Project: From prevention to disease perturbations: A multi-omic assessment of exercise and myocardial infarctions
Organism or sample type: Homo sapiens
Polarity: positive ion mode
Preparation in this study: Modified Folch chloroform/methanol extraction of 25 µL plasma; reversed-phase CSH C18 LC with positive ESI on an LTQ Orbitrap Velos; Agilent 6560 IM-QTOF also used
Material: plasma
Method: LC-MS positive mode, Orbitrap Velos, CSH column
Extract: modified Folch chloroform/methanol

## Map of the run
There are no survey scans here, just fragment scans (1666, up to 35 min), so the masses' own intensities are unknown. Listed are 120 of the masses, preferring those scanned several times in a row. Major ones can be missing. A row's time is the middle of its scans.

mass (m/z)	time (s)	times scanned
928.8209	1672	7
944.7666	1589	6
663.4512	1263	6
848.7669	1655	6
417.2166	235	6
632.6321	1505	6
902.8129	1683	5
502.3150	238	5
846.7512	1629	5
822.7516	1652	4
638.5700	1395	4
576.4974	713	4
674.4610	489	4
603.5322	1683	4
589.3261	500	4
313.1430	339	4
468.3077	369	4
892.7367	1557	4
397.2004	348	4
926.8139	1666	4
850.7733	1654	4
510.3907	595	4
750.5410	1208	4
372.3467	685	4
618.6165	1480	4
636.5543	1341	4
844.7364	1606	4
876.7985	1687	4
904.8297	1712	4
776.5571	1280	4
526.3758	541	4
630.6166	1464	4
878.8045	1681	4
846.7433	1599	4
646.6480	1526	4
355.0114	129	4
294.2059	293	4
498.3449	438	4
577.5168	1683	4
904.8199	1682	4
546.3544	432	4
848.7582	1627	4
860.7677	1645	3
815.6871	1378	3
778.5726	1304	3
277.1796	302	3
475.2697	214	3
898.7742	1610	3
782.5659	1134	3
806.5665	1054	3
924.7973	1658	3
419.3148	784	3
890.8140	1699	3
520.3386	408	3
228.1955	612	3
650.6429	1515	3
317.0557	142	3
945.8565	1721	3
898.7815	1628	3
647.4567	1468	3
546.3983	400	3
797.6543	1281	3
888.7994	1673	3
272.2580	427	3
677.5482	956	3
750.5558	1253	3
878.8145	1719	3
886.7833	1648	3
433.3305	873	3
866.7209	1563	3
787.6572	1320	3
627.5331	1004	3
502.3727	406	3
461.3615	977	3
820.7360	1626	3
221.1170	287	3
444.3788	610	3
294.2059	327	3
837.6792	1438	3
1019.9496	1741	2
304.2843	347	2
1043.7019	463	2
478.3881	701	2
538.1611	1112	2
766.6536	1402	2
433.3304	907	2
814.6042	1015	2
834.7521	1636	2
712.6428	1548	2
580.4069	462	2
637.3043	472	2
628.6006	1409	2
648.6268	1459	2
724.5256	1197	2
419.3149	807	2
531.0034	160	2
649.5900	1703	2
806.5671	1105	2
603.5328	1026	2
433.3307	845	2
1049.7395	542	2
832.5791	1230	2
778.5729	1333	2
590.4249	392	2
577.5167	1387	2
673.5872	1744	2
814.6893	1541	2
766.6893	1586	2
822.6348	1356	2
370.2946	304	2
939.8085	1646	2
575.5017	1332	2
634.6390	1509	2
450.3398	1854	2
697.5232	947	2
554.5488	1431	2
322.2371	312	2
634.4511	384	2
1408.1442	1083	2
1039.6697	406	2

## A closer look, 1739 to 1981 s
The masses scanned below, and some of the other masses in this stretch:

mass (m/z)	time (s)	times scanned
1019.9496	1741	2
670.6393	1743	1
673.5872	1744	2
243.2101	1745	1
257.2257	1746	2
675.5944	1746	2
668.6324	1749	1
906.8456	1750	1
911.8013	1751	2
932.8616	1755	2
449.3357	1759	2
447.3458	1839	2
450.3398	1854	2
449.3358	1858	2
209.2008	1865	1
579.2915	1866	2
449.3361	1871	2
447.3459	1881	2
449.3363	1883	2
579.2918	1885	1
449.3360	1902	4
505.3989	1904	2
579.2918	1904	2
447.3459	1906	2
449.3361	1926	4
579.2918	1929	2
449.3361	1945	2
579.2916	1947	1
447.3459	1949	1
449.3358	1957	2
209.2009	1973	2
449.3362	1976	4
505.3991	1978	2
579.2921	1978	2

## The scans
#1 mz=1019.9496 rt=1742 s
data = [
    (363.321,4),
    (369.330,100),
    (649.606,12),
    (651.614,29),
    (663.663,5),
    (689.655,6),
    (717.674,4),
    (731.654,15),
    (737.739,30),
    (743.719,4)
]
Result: Best ion formula, uncertain: C72H123O2+. This scan alone may not settle the call. Some main peaks are unassigned, so the spectrum may be mixed.

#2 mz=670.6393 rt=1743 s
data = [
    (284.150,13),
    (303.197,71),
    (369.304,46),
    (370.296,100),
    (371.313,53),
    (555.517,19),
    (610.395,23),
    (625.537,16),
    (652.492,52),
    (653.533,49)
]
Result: Best ion formula, uncertain: C45H82NO2+. The selected precursor is its M+2 isotope peak.

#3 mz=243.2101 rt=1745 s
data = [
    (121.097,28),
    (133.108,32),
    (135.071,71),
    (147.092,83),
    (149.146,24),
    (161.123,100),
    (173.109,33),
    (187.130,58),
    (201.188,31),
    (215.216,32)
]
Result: Composition C18H27+; not identified further. This scan alone may not settle the call. Some main peaks are unassigned, so the spectrum may be mixed.

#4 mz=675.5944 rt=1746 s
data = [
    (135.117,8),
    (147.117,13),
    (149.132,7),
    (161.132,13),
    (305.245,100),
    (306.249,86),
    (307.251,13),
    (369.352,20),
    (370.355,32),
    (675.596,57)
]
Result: Likely the lipid CE 18:1 (C45H78O2, [M+Na]+). The selected precursor is its M+2 isotope peak. (p = 0.78)

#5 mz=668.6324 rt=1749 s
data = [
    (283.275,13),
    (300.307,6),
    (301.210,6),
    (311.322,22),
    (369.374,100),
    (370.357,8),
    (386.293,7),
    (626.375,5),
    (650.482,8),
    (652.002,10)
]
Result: Best ion formula, uncertain: C45H82NO2+.

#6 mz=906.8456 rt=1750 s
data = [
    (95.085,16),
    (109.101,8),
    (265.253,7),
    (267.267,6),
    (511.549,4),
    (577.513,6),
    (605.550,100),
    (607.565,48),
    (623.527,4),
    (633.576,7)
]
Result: triacylglycerol; TG 54:1; C57H108O6; [M+NH4]+. Only the total of carbons and double bonds is known.
Fragment ions:
  95.085: C7H11+
  109.101: C8H13+
  265.253: C18H33O+
  267.267: C18H35O+
  605.550: C39H73O4+
  607.565: C39H75O4+

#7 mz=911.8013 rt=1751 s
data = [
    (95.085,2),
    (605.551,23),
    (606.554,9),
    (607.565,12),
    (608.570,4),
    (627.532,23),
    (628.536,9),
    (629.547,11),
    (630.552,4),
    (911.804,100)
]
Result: Comes out with scan 6, and together they fit one molecule, C57H108O6, as [M+NH4]+ there and [M+Na]+ here. So this ion is probably C57H108NaO6+.
Fragment ions:
  95.085: C7H11+
  605.551: C39H73O4+
  627.532: C39H72NaO4+
  911.804: C57H108NaO6+ precursor

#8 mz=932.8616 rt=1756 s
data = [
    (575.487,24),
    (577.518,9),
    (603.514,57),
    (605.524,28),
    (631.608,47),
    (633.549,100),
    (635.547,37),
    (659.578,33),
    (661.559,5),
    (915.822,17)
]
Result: Composition C59H114NO6+; not identified further. This scan alone may not settle the call.

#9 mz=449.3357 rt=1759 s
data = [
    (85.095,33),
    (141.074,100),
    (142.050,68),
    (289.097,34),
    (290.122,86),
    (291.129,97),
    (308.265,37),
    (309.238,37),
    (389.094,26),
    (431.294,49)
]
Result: Best ion formula, uncertain: C26H45N2O4+. This scan alone may not settle the call. Some main peaks are unassigned, so the spectrum may be mixed.

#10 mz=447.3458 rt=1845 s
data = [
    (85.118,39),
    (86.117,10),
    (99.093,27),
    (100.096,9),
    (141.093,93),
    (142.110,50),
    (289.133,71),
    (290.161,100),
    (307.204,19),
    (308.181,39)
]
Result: Best ion formula, uncertain: C28H47O4+. This scan alone may not settle the call. Some main peaks are unassigned, so the spectrum may be mixed.

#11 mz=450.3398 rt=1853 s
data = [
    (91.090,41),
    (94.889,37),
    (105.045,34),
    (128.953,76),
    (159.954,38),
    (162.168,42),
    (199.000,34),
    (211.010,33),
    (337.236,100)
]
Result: Best ion formula, uncertain: C26H45N2O4+. The selected precursor is its M+1 isotope peak.

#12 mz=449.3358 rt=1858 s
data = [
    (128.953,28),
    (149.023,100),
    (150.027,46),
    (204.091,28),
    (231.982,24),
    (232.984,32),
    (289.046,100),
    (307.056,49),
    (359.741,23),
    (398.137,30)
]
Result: Best ion formula, uncertain: C26H45N2O4+. This scan alone may not settle the call.

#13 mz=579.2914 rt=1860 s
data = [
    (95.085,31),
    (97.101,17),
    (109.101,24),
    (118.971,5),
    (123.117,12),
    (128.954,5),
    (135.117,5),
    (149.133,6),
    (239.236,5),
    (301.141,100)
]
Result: Best ion formula, uncertain: C32H44NaO8+. (p = 0.59).
Fragment ions:
  95.085: C7H11+
  97.101: C7H13+
  109.101: C8H13+
  123.117: C9H15+
  135.117: C10H15+
  149.133: C11H17+
  301.141: C16H22NaO4+

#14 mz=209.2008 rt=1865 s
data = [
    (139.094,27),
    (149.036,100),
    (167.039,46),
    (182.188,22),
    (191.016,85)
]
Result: Likely siloxane background ion. This scan alone may not settle the call. (p = 0.92)

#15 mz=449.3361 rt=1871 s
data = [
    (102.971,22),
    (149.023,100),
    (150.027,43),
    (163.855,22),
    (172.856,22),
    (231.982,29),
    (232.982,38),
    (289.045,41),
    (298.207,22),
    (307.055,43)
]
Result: Best ion formula, uncertain: C26H45N2O4+. This scan alone may not settle the call.

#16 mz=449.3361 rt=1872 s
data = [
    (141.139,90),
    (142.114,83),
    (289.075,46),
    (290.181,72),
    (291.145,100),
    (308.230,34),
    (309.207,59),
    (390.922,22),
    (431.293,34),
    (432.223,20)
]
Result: Best ion formula, uncertain: C26H45N2O4+. This scan alone may not settle the call.

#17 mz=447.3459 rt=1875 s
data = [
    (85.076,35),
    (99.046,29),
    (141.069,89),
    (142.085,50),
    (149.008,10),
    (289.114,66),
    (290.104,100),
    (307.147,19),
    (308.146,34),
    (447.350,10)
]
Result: Best ion formula, uncertain: C28H47O4+. This scan alone may not settle the call. Some main peaks are unassigned, so the spectrum may be mixed.

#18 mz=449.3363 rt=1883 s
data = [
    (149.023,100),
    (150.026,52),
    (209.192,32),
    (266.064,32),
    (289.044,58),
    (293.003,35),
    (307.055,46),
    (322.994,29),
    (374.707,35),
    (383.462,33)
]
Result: Best ion formula, uncertain: C26H45N2O4+. This scan alone may not settle the call.

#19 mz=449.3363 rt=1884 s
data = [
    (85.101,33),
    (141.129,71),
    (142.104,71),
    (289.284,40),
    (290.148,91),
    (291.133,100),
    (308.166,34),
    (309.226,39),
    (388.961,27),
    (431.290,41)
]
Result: Best ion formula, uncertain: C26H45N2O4+. This scan alone may not settle the call. Some main peaks are unassigned, so the spectrum may be mixed.

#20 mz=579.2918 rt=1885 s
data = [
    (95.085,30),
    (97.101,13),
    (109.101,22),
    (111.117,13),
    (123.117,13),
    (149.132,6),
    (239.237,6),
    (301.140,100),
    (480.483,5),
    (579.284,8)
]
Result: Best ion formula, uncertain: C32H44NaO8+. (p = 0.59).
Fragment ions:
  95.085: C7H11+
  97.101: C7H13+
  109.101: C8H13+
  111.117: C8H15+
  123.117: C9H15+
  149.132: C11H17+
  239.237: C16H31O+
  301.140: C16H22NaO4+

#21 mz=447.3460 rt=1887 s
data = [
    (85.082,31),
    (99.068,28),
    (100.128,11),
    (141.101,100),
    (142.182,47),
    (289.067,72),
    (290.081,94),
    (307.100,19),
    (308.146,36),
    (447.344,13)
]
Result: Best ion formula, uncertain: C28H47O4+. This scan alone may not settle the call. Some main peaks are unassigned, so the spectrum may be mixed.

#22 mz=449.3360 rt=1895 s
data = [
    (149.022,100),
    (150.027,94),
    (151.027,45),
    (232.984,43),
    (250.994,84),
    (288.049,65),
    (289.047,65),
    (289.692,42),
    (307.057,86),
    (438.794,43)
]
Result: Best ion formula, uncertain: C26H45N2O4+.

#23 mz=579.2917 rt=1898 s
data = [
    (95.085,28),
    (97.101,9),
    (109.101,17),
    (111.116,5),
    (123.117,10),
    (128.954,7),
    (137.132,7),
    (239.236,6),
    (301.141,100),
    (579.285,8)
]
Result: Best ion formula, uncertain: C32H44NaO8+. (p = 0.59).
Fragment ions:
  95.085: C7H11+
  97.101: C7H13+
  109.101: C8H13+
  111.116: C8H15+
  123.117: C9H15+
  137.132: C10H17+
  239.236: C16H31O+
  301.141: C16H22NaO4+

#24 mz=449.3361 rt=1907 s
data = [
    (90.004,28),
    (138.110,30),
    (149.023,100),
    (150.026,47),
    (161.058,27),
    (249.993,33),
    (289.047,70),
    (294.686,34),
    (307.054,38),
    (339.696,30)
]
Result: Best ion formula, uncertain: C26H45N2O4+.

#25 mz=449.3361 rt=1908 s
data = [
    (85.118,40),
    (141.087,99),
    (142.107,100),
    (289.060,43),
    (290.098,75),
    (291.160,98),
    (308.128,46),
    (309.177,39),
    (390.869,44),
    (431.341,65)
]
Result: Best ion formula, uncertain: C26H45N2O4+. This scan alone may not settle the call. Some main peaks are unassigned, so the spectrum may be mixed.

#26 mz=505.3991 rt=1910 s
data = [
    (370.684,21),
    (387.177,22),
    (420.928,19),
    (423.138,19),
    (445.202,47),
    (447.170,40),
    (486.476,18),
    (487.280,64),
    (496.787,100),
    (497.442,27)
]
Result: Best ion formula, uncertain: C30H53N2O4+. This scan alone may not settle the call. Some main peaks are unassigned, so the spectrum may be mixed.

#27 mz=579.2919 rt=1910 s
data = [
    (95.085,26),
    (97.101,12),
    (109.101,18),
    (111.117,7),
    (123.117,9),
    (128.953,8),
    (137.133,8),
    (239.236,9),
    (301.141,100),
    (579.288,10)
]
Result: Best ion formula, uncertain: C32H44NaO8+. (p = 0.59).
Fragment ions:
  95.085: C7H11+
  97.101: C7H13+
  109.101: C8H13+
  111.117: C8H15+
  123.117: C9H15+
  137.133: C10H17+
  301.141: C16H22NaO4+
  579.288: C32H44NaO8+ precursor

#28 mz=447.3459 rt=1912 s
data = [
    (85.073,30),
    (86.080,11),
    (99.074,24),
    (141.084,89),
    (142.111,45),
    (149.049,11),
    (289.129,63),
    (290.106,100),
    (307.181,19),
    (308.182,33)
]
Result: Best ion formula, uncertain: C28H47O4+. This scan alone may not settle the call. Some main peaks are unassigned, so the spectrum may be mixed.

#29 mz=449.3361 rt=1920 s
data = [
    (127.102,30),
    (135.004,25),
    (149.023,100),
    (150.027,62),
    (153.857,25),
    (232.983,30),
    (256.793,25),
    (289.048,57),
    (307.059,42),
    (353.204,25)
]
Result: Best ion formula, uncertain: C26H45N2O4+.

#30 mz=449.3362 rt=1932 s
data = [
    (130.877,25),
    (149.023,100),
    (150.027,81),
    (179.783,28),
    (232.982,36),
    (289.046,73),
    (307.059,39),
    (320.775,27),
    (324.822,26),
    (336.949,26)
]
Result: Best ion formula, uncertain: C26H45N2O4+. This scan alone may not settle the call.

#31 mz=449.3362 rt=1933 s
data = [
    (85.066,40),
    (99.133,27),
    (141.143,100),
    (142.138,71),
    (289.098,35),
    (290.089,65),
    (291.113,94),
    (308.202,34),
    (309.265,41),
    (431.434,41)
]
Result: Best ion formula, uncertain: C26H45N2O4+. This scan alone may not settle the call. Some main peaks are unassigned, so the spectrum may be mixed.

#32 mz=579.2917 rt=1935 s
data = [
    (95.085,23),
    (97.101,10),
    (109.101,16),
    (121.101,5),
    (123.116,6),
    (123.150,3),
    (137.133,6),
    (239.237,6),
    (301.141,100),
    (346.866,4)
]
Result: Best ion formula, uncertain: C32H44NaO8+. (p = 0.59).
Fragment ions:
  95.085: C7H11+
  97.101: C7H13+
  109.101: C8H13+
  121.101: C9H13+
  123.116: C9H15+
  137.133: C10H17+
  239.237: C16H31O+
  301.141: C16H22NaO4+

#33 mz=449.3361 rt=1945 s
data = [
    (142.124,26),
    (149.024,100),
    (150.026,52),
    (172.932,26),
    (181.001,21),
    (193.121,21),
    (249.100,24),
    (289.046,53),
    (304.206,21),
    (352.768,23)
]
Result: Best ion formula, uncertain: C26H45N2O4+.

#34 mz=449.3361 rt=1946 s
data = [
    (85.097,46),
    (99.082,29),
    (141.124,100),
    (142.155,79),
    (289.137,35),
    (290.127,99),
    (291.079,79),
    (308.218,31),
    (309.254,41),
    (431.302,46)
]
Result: Best ion formula, uncertain: C26H45N2O4+. This scan alone may not settle the call. Some main peaks are unassigned, so the spectrum may be mixed.

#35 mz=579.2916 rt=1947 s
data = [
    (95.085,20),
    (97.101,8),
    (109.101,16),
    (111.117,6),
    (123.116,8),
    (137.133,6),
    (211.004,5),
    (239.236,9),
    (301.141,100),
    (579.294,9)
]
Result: Best ion formula, uncertain: C32H44NaO8+. (p = 0.59).
Fragment ions:
  95.085: C7H11+
  97.101: C7H13+
  109.101: C8H13+
  111.117: C8H15+
  123.116: C9H15+
  137.133: C10H17+
  239.236: C16H31O+
  301.141: C16H22NaO4+
  579.294: C32H44NaO8+ precursor

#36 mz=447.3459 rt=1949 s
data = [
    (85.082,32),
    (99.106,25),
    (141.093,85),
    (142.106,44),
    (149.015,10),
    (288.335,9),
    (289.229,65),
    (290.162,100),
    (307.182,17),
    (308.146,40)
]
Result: Best ion formula, uncertain: C28H47O4+. This scan alone may not settle the call. Some main peaks are unassigned, so the spectrum may be mixed.

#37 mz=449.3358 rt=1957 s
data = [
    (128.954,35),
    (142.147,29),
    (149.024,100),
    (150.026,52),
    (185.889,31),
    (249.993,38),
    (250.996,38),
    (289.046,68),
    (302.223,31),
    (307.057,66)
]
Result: Best ion formula, uncertain: C26H45N2O4+.

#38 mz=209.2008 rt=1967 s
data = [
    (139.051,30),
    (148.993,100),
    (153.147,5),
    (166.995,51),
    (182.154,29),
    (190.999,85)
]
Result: Likely siloxane background ion. This scan alone may not settle the call. (p = 0.93)

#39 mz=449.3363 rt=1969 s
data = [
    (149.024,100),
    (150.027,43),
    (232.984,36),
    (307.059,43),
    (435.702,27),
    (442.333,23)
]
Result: Best ion formula, uncertain: C26H45N2O4+. This scan alone may not settle the call.

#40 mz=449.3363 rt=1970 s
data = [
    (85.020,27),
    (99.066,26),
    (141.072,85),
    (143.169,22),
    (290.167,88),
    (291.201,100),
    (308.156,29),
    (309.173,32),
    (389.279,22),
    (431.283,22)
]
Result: Best ion formula, uncertain: C26H45N2O4+. This scan alone may not settle the call. Some main peaks are unassigned, so the spectrum may be mixed.

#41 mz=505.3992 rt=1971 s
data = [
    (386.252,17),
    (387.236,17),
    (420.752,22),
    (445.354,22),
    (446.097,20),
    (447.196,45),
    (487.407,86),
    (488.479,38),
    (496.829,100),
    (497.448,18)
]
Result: Best ion formula, uncertain: C30H53N2O4+. This scan alone may not settle the call. Some main peaks are unassigned, so the spectrum may be mixed.

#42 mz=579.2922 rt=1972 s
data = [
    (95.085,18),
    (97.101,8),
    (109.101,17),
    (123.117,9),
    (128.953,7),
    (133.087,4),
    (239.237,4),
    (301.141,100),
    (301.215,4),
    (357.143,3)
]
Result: Best ion formula, uncertain: C32H44NaO8+. (p = 0.59).
Fragment ions:
  95.085: C7H11+
  97.101: C7H13+
  109.101: C8H13+
  123.117: C9H15+
  239.237: C16H31O+
  301.141: C16H22NaO4+

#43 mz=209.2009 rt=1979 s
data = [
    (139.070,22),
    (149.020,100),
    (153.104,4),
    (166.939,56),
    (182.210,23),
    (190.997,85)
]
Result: Likely siloxane background ion. This scan alone may not settle the call. (p = 0.87)

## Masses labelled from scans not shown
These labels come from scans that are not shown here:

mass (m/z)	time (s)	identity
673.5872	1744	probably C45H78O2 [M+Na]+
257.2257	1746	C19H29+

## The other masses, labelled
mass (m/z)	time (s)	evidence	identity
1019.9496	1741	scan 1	tentatively C72H123O2+ (the spectrum may be mixed)
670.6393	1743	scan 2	perhaps an isotope peak of C45H82NO2+
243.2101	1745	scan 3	probably C18H27+ (the spectrum may be mixed)
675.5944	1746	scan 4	perhaps an isotope peak of C45H78NaO2+
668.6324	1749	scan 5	tentatively C45H82NO2+
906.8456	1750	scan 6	TG 54:1, C57H108O6 [M+NH4]+
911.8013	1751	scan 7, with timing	probably [M+Na]+ of the molecule that gives 906.8456 (TG 54:1)
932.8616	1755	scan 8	probably C59H114NO6+
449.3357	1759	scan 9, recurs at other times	tentatively C26H45N2O4+ (the spectrum may be mixed) (perhaps background, or a peak's tail)
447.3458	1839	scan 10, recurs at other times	tentatively C28H47O4+ (the spectrum may be mixed) (perhaps background, or a peak's tail)
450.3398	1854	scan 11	perhaps an isotope peak of C26H45N2O4+
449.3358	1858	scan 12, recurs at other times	tentatively C26H45N2O4+ (perhaps background, or a peak's tail)
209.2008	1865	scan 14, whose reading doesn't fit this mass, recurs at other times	unknown (perhaps background, or a peak's tail)
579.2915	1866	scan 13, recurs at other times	tentatively C32H44NaO8+ (perhaps background, or a peak's tail)
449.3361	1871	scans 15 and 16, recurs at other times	tentatively C26H45N2O4+ (perhaps background, or a peak's tail)
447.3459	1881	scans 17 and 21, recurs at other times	tentatively C28H47O4+ (the spectrum may be mixed) (perhaps background, or a peak's tail)
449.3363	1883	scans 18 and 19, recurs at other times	tentatively C26H45N2O4+ (perhaps background, or a peak's tail)
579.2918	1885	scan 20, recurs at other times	tentatively C32H44NaO8+ (perhaps background, or a peak's tail)
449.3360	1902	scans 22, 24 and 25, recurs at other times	tentatively C26H45N2O4+ (perhaps background, or a peak's tail)
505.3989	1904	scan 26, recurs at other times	tentatively C30H53N2O4+ (the spectrum may be mixed) (perhaps background, or a peak's tail)
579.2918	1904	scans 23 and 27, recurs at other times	tentatively C32H44NaO8+ (perhaps background, or a peak's tail)
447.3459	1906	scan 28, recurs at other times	tentatively C28H47O4+ (the spectrum may be mixed) (perhaps background, or a peak's tail)
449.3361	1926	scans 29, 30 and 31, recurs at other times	tentatively C26H45N2O4+ (perhaps background, or a peak's tail)
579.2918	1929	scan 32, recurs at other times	tentatively C32H44NaO8+ (perhaps background, or a peak's tail)
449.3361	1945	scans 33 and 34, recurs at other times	tentatively C26H45N2O4+ (perhaps background, or a peak's tail)
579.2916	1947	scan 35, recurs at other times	tentatively C32H44NaO8+ (perhaps background, or a peak's tail)
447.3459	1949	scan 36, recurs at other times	tentatively C28H47O4+ (the spectrum may be mixed) (perhaps background, or a peak's tail)
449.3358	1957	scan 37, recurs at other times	tentatively C26H45N2O4+ (perhaps background, or a peak's tail)
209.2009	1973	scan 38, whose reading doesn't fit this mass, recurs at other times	unknown (perhaps background, or a peak's tail)
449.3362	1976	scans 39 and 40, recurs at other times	tentatively C26H45N2O4+ (perhaps background, or a peak's tail)
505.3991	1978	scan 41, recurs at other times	tentatively C30H53N2O4+ (the spectrum may be mixed) (perhaps background, or a peak's tail)
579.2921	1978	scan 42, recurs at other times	tentatively C32H44NaO8+ (perhaps background, or a peak's tail)

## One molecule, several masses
- At 1750 s, 2 masses probably come from one molecule, TG 54:1 (C57H108O6): 906.8456 [M+NH4]+ and 911.8013 [M+Na]+.